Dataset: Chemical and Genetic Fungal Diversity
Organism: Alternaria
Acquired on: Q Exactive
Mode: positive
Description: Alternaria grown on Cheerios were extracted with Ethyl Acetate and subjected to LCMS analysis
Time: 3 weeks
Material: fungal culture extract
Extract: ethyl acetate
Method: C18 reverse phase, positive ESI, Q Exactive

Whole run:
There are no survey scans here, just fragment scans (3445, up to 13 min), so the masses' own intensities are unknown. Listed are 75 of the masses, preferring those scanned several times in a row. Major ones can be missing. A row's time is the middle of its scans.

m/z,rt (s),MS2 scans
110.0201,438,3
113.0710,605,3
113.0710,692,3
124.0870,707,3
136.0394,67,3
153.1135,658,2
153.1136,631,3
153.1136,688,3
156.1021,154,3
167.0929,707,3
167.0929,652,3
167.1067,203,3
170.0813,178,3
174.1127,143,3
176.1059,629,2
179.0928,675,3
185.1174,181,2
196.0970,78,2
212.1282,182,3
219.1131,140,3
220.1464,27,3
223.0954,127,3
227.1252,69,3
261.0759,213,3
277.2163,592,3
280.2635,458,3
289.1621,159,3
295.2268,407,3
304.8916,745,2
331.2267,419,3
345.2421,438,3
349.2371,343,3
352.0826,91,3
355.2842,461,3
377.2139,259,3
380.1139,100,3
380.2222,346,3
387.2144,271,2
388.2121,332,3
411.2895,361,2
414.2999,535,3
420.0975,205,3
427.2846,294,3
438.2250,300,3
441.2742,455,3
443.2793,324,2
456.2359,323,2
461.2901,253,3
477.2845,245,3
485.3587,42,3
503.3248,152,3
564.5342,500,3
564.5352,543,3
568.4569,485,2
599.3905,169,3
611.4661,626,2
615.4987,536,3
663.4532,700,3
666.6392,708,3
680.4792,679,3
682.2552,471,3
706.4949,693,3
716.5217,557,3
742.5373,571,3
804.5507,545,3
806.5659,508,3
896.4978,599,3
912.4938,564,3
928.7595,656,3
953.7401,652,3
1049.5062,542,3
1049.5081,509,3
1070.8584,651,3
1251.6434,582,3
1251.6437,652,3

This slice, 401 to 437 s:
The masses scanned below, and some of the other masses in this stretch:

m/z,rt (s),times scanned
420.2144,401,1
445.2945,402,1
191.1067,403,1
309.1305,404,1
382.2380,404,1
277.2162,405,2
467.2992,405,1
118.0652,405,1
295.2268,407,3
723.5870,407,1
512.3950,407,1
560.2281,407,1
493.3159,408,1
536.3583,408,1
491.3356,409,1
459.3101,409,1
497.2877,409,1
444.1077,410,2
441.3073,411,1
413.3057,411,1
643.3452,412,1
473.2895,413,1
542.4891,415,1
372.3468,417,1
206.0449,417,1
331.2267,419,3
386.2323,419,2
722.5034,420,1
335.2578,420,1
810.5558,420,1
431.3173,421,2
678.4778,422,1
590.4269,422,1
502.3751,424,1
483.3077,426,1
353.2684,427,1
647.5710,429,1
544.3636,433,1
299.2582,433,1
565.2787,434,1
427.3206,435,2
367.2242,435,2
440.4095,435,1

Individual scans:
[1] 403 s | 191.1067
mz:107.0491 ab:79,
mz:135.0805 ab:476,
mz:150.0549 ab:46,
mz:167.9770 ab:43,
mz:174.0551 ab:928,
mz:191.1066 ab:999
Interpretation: Composition C12H15O2+; not identified further. This scan alone may not settle the call.

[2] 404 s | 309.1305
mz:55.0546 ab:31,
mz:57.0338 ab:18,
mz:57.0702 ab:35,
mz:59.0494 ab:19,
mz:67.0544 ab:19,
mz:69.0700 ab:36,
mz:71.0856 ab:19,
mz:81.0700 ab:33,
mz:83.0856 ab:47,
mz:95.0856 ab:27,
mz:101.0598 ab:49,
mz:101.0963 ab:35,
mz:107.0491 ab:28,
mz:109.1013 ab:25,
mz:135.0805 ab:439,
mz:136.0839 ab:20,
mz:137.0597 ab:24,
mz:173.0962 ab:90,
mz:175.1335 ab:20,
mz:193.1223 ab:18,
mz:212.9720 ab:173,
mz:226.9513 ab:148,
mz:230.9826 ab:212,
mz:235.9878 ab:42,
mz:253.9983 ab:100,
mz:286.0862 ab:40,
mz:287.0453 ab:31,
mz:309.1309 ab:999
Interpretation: Ion formula probably C14H22NaO6+. This scan alone may not settle the call.

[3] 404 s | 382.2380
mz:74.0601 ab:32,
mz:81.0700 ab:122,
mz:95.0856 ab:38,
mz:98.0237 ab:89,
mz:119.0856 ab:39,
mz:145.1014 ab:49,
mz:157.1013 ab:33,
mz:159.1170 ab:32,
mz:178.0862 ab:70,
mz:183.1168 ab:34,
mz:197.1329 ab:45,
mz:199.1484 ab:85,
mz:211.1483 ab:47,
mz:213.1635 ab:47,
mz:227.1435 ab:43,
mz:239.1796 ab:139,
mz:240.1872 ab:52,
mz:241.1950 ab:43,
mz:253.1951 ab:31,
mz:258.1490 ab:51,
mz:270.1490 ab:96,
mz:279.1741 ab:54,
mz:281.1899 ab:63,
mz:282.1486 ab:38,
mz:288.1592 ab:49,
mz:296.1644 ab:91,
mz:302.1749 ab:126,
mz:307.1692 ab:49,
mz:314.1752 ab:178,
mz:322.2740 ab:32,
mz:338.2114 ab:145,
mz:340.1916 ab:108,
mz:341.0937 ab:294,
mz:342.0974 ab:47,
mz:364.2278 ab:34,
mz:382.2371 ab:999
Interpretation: Composition C24H32NO3+; not identified further.
Peaks:
- 74.0601 C3H8NO+
- 81.0700 C6H9+
- 95.0856 C7H11+
- 98.0237 C4H4NO2+
- 119.0856 C9H11+
- 145.1014 C11H13+
- 157.1013 C12H13+
- 159.1170 C12H15+
- 178.0862 C10H12NO2+
- 183.1168 C14H15+ (loss of C10H17NO3)
- 197.1329 C15H17+ (loss of C9H15NO3)
- 199.1484 C15H19+ (loss of C9H13NO3)
- 211.1483 C16H19+ (loss of C8H13NO3)
- 213.1635 C16H21+ (loss of C8H11NO3)
- 227.1435 C16H19O+ (loss of C8H13NO2)
- 239.1796 C18H23+ (loss of C6H9NO3)
- 240.1872 C18H24+•
- 241.1950 C18H25+ (loss of C6H7NO3)
- 253.1951 C19H25+ (loss of C5H7NO3)
- 258.1490 C16H20NO2+ (loss of C8H12O)
- 270.1490 C17H20NO2+ (loss of C7H12O)
- 279.1741 C20H23O+ (loss of C4H9NO2)
- 281.1899 C20H25O+ (loss of C4H7NO2)
- 282.1486 C18H20NO2+ (loss of C6H12O)
- 288.1592 C17H22NO3+ (loss of C7H10)
- 296.1644 C19H22NO2+ (loss of C5H10O)
- 302.1749 C18H24NO3+ (loss of C6H8)
- 307.1692 C21H23O2+ (loss of C3H9NO)
- 314.1752 C19H24NO3+ (loss of C5H8)
- 338.2114 C22H28NO2+ (loss of C2H4O)
- 340.1916 C21H26NO3+ (loss of C3H6)
- 364.2278 C24H30NO2+ (loss of H2O)
- 382.2371 C24H32NO3+ precursor

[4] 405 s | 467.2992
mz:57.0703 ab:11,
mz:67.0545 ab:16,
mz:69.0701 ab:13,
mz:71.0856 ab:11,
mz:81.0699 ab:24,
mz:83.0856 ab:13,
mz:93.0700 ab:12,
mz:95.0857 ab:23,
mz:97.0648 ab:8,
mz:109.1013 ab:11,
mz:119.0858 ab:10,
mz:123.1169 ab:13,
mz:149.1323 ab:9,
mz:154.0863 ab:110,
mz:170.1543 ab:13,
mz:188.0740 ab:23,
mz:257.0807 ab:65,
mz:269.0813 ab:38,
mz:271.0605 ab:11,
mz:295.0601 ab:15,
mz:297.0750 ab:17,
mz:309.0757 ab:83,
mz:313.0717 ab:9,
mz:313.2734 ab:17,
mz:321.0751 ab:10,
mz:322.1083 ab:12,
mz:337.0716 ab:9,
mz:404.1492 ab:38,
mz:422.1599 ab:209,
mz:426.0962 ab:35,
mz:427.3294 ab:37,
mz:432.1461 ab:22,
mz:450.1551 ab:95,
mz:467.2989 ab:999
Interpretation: Ion formula probably C24H44NaO7+. Another ion of the same compound would help confirm this.

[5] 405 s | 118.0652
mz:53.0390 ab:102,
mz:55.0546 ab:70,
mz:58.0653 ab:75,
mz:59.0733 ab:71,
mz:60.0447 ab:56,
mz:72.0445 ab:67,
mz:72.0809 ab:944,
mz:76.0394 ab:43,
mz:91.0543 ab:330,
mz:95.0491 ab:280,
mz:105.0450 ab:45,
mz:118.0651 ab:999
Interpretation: Ion formula probably C8H8N+.

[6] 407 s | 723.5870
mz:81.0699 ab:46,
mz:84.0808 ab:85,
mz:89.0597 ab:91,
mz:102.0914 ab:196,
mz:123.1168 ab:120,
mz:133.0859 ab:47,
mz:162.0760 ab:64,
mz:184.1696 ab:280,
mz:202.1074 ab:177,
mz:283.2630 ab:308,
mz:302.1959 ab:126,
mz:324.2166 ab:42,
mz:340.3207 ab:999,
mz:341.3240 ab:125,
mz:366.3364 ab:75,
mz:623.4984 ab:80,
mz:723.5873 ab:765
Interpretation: Ion formula probably C42H79N2O7+. This scan alone may not settle the call.
Peaks:
- 81.0699 C6H9+
- 84.0808 C5H10N+
- 102.0914 C5H12NO+
- 123.1168 C9H15+
- 162.0760 C6H12NO4+
- 184.1696 C11H22NO+
- 202.1074 C9H16NO4+
- 283.2630 C18H35O2+
- 302.1959 C15H28NO5+
- 324.2166 C18H30NO4+
- 340.3207 C21H42NO2+
- 366.3364 C23H44NO2+
- 623.4984 C36H67N2O6+ (loss of C6H12O)
- 723.5873 C42H79N2O7+ precursor
Candidates for C42H78N2O7 [M+H]+, with the chance of each:
- CCCCCCCCCCCCCCCC(=O)OCCN1C(C)(C)CC(OC(=O)CCC(=O)OC2CC(C)(C)N(CCO)C(C)(C)C2)CC1(C)C (in silico) 0.12
- none of these 0.88

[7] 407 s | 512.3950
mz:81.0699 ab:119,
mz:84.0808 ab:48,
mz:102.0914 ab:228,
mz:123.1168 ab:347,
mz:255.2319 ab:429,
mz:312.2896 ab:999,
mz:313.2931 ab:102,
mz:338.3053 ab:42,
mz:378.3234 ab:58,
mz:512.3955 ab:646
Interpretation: C29H54NO6+; most likely C29H53NO6 as [M+H]+. No structure assigned.
Peaks:
- 81.0699 C6H9+
- 84.0808 C5H10N+
- 102.0914 C5H12NO+
- 123.1168 C9H15+
- 255.2319 C16H31O2+
- 312.2896 C19H38NO2+
- 338.3053 C21H40NO2+ (loss of C8H14O4)
- 512.3955 C29H54NO6+ precursor
Candidates for C29H53NO6 [M+H]+, with the chance of each:
- CCCCCCCCCCCCCC(=O)OCCN1C(C)(C)CC(OC(=O)CCC(=O)O)CC1(C)C (in silico) 0.17
- none of these 0.83

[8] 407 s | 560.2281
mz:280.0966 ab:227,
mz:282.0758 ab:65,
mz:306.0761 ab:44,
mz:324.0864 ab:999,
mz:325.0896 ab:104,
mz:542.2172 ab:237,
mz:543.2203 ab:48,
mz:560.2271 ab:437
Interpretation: C32H34NO8+; most likely C32H33NO8 as [M+H]+. No structure assigned. This scan alone may not settle the call.
Peaks:
- 280.0966 C17H14NO3+
- 282.0758 C16H12NO4+
- 306.0761 C18H12NO4+
- 324.0864 C18H14NO5+
- 542.2172 C32H32NO7+ (loss of H2O)
- 560.2271 C32H34NO8+ precursor

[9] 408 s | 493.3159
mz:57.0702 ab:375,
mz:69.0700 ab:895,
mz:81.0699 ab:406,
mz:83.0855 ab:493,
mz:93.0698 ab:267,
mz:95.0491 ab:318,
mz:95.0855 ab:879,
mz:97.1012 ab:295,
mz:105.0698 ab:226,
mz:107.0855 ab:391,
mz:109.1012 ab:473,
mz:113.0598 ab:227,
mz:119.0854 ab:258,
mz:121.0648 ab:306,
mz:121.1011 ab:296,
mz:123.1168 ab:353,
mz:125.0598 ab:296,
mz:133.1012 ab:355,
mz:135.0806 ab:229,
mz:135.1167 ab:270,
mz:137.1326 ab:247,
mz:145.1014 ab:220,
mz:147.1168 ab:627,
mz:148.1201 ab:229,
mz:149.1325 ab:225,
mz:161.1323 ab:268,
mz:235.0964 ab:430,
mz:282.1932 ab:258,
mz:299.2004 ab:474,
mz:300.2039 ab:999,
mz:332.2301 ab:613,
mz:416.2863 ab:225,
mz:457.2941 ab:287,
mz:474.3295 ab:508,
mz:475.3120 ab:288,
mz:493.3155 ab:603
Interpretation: C28H45O7+; most likely C28H44O7 as [M+H]+. No structure assigned.
Peaks:
- 57.0702 C4H9+
- 69.0700 C5H9+
- 81.0699 C6H9+
- 83.0855 C6H11+
- 93.0698 C7H9+
- 95.0491 C6H7O+
- 95.0855 C7H11+
- 97.1012 C7H13+
- 105.0698 C8H9+
- 107.0855 C8H11+
- 109.1012 C8H13+
- 113.0598 C6H9O2+
- 119.0854 C9H11+
- 121.0648 C8H9O+
- 121.1011 C9H13+
- 123.1168 C9H15+
- 125.0598 C7H9O2+
- 133.1012 C10H13+
- 135.0806 C9H11O+
- 135.1167 C10H15+
- 137.1326 C10H17+
- 145.1014 C11H13+
- 147.1168 C11H15+
- 149.1325 C11H17+
- 161.1323 C12H17+
- 235.0964 C13H15O4+
- 299.2004 C20H27O2+ (loss of C8H18O5)
- 457.2941 C28H41O5+ (loss of 2 H2O)
- 493.3155 C28H45O7+ precursor

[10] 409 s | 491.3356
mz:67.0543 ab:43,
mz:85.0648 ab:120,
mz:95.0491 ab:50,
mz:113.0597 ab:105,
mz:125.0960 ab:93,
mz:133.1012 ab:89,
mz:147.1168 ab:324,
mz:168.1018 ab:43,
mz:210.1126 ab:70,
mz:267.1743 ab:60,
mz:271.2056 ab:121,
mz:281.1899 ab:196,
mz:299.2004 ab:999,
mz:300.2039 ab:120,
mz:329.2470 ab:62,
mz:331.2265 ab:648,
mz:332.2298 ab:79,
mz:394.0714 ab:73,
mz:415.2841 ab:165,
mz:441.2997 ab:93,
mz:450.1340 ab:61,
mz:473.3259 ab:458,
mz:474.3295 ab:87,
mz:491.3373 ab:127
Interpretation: C29H47O6+; most likely C29H46O6 as [M+H]+. No structure assigned.
Peaks:
- 67.0543 C5H7+
- 85.0648 C5H9O+
- 95.0491 C6H7O+
- 113.0597 C6H9O2+
- 125.0960 C8H13O+
- 133.1012 C10H13+
- 147.1168 C11H15+
- 267.1743 C19H23O+
- 271.2056 C19H27O+
- 299.2004 C20H27O2+ (loss of C9H20O4)
- 329.2470 C22H33O2+ (loss of C7H14O4)
- 331.2265 C21H31O3+ (loss of C8H16O3)
- 415.2841 C26H39O4+ (loss of C3H8O2)
- 441.2997 C28H41O4+
- 473.3259 C29H45O5+ (loss of H2O)
- 491.3373 C29H47O6+ precursor

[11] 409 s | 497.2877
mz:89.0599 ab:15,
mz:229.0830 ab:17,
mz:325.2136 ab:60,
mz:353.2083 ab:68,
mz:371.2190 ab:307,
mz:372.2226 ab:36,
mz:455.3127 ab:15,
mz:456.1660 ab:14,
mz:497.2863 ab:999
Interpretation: C28H42NaO6+; most likely C28H42O6 as [M+Na]+. No structure assigned.
Peaks:
- 229.0830 C12H14NaO3+
- 325.2136 C20H30NaO2+ (loss of C8H12O4)
- 353.2083 C21H30NaO3+ (loss of C7H12O3)
- 371.2190 C21H32NaO4+ (loss of C7H10O2)
- 497.2863 C28H42NaO6+ precursor

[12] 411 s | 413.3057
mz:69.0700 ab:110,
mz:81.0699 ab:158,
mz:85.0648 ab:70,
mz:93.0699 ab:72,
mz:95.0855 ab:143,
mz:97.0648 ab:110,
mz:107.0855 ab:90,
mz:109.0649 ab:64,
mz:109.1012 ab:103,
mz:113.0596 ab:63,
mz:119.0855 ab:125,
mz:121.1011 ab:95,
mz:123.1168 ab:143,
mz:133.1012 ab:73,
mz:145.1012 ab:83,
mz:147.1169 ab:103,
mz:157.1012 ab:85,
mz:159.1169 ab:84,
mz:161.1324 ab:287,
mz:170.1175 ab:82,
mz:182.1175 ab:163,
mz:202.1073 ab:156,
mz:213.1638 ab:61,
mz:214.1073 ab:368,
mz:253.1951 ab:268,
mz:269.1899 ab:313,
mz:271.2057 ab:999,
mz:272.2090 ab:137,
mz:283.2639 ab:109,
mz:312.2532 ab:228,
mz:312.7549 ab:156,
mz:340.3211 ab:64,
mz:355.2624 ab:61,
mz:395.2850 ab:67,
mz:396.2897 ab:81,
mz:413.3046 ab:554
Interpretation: C27H41O3+; most likely C27H40O3 as [M+H]+. No structure assigned.
Peaks:
- 69.0700 C5H9+
- 81.0699 C6H9+
- 85.0648 C5H9O+
- 93.0699 C7H9+
- 95.0855 C7H11+
- 97.0648 C6H9O+
- 107.0855 C8H11+
- 109.0649 C7H9O+
- 109.1012 C8H13+
- 113.0596 C6H9O2+
- 119.0855 C9H11+
- 121.1011 C9H13+
- 123.1168 C9H15+
- 133.1012 C10H13+
- 145.1012 C11H13+
- 147.1169 C11H15+
- 157.1012 C12H13+
- 159.1169 C12H15+
- 161.1324 C12H17+
- 213.1638 C16H21+
- 253.1951 C19H25+ (loss of C8H16O3)
- 269.1899 C19H25O+ (loss of C8H16O2)
- 271.2057 C19H27O+ (loss of C8H14O2)
- 283.2639 C18H35O2+ (loss of C9H6O)
- 355.2624 C24H35O2+ (loss of C3H6O)
- 413.3046 C27H41O3+ precursor

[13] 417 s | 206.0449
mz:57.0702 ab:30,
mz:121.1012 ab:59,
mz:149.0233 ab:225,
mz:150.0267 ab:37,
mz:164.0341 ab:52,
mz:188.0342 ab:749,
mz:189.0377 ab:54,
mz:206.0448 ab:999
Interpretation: C10H8NO4+; most likely C10H7NO4 as [M+H]+. No structure assigned.
Peaks:
- 149.0233 C8H5O3+ (loss of C2H3NO)
- 164.0341 C8H6NO3+ (loss of C2H2O)
- 188.0342 C10H6NO3+ (loss of H2O)
- 206.0448 C10H8NO4+ precursor

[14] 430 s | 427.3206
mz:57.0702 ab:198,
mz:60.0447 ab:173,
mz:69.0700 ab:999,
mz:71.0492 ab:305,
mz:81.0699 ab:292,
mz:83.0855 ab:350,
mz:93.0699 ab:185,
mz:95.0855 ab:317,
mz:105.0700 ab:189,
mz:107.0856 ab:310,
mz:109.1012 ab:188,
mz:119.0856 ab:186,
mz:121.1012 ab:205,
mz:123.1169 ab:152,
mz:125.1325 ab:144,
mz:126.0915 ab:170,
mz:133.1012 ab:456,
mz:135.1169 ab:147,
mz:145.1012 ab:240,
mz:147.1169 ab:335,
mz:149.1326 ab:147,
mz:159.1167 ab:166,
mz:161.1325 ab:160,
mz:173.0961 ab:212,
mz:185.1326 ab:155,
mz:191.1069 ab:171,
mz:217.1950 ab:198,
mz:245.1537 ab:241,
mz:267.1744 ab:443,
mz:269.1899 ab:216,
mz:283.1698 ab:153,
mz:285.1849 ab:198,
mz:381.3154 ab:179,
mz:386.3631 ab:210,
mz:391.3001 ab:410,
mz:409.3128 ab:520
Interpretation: Neutral losses: 2 H2O to 391.3001, CH2O2 to 381.3154. Small ions: 161.1325 C12H17+, 159.1167 C12H15+, 149.1326 C11H17+, 147.1169 C11H15+, 145.1012 C11H13+, 135.1169 C10H15+, 133.1012 C10H13+, 126.0915 C7H12NO+, 125.1325 C9H17+, 123.1169 C9H15+, 121.1012 C9H13+, 119.0856 C9H11+, 109.1012 C8H13+, 107.0856 C8H11+, 105.0700 C8H9+, 95.0855 C7H11+, 93.0699 C7H9+, 83.0855 C6H11+, 81.0699 C6H9+, 71.0492 C4H7O+, 69.0700 C5H9+, 60.0447 C2H6NO+, 57.0702 C4H9+. No confident formula. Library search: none.

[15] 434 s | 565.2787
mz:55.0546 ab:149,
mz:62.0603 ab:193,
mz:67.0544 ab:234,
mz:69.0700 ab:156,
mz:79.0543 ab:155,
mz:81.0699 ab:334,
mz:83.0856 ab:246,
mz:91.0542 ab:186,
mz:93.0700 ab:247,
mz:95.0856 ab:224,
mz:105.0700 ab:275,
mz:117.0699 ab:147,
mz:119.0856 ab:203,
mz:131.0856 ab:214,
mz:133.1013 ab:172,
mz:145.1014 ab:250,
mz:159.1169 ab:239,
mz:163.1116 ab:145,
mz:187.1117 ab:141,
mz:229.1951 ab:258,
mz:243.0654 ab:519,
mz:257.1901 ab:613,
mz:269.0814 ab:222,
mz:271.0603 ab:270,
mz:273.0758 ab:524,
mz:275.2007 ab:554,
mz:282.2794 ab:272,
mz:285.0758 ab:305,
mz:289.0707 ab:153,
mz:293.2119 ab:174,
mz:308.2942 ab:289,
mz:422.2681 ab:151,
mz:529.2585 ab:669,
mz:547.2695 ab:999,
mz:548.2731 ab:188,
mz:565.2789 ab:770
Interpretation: Ion formula probably C33H41O8+.
Peaks:
- 55.0546 C4H7+
- 67.0544 C5H7+
- 69.0700 C5H9+
- 79.0543 C6H7+
- 81.0699 C6H9+
- 83.0856 C6H11+
- 91.0542 C7H7+
- 93.0700 C7H9+
- 95.0856 C7H11+
- 105.0700 C8H9+
- 117.0699 C9H9+
- 119.0856 C9H11+
- 131.0856 C10H11+
- 133.1013 C10H13+
- 145.1014 C11H13+
- 159.1169 C12H15+
- 163.1116 C11H15O+
- 187.1117 C13H15O+
- 229.1951 C17H25+
- 243.0654 C14H11O4+
- 257.1901 C18H25O+
- 269.0814 C16H13O4+
- 271.0603 C15H11O5+
- 273.0758 C15H13O5+
- 275.2007 C18H27O2+
- 285.0758 C16H13O5+
- 289.0707 C15H13O6+
- 293.2119 C18H29O3+
- 529.2585 C33H37O6+ (loss of 2 H2O)
- 547.2695 C33H39O7+ (loss of H2O)
- 565.2789 C33H41O8+ precursor

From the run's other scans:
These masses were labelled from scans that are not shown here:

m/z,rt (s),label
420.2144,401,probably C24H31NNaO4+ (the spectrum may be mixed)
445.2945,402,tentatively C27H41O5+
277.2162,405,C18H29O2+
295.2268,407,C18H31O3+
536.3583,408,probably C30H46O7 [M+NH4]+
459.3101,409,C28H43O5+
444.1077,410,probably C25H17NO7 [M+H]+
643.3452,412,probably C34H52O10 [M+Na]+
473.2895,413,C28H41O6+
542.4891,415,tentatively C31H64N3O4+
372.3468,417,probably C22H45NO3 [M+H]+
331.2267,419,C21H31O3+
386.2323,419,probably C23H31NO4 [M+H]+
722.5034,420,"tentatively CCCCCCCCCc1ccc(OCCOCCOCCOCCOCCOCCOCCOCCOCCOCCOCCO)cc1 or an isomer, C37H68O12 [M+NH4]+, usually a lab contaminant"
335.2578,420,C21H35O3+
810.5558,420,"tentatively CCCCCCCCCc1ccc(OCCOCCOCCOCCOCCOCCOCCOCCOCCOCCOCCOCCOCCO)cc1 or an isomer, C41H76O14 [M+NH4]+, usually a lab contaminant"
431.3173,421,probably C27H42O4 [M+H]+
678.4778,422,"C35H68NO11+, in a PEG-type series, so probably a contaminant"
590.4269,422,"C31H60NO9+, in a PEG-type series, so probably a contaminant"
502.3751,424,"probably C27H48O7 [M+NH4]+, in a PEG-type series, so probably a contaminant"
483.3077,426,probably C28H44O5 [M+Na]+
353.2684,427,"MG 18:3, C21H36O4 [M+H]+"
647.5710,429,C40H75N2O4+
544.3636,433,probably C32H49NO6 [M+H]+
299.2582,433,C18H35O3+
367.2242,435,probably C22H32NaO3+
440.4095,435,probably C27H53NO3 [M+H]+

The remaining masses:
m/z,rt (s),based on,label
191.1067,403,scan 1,probably C12H15O2+
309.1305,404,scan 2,tentatively C14H22NaO6+
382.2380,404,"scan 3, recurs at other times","C24H32NO3+ (perhaps background, or a peak's tail)"
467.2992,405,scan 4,tentatively C24H44NaO7+
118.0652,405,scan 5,tentatively C8H8N+
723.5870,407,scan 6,tentatively C42H79N2O7+
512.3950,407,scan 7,probably C29H53NO6 [M+H]+
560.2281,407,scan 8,probably C32H33NO8 [M+H]+
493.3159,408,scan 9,probably C28H44O7 [M+H]+
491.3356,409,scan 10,probably C29H46O6 [M+H]+
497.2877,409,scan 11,probably C28H42O6 [M+Na]+
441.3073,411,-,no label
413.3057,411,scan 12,probably C27H40O3 [M+H]+
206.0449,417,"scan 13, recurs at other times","probably C10H7NO4 [M+H]+ (perhaps background, or a peak's tail)"
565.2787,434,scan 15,tentatively C33H41O8+
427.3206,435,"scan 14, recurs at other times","no label (perhaps background, or a peak's tail)"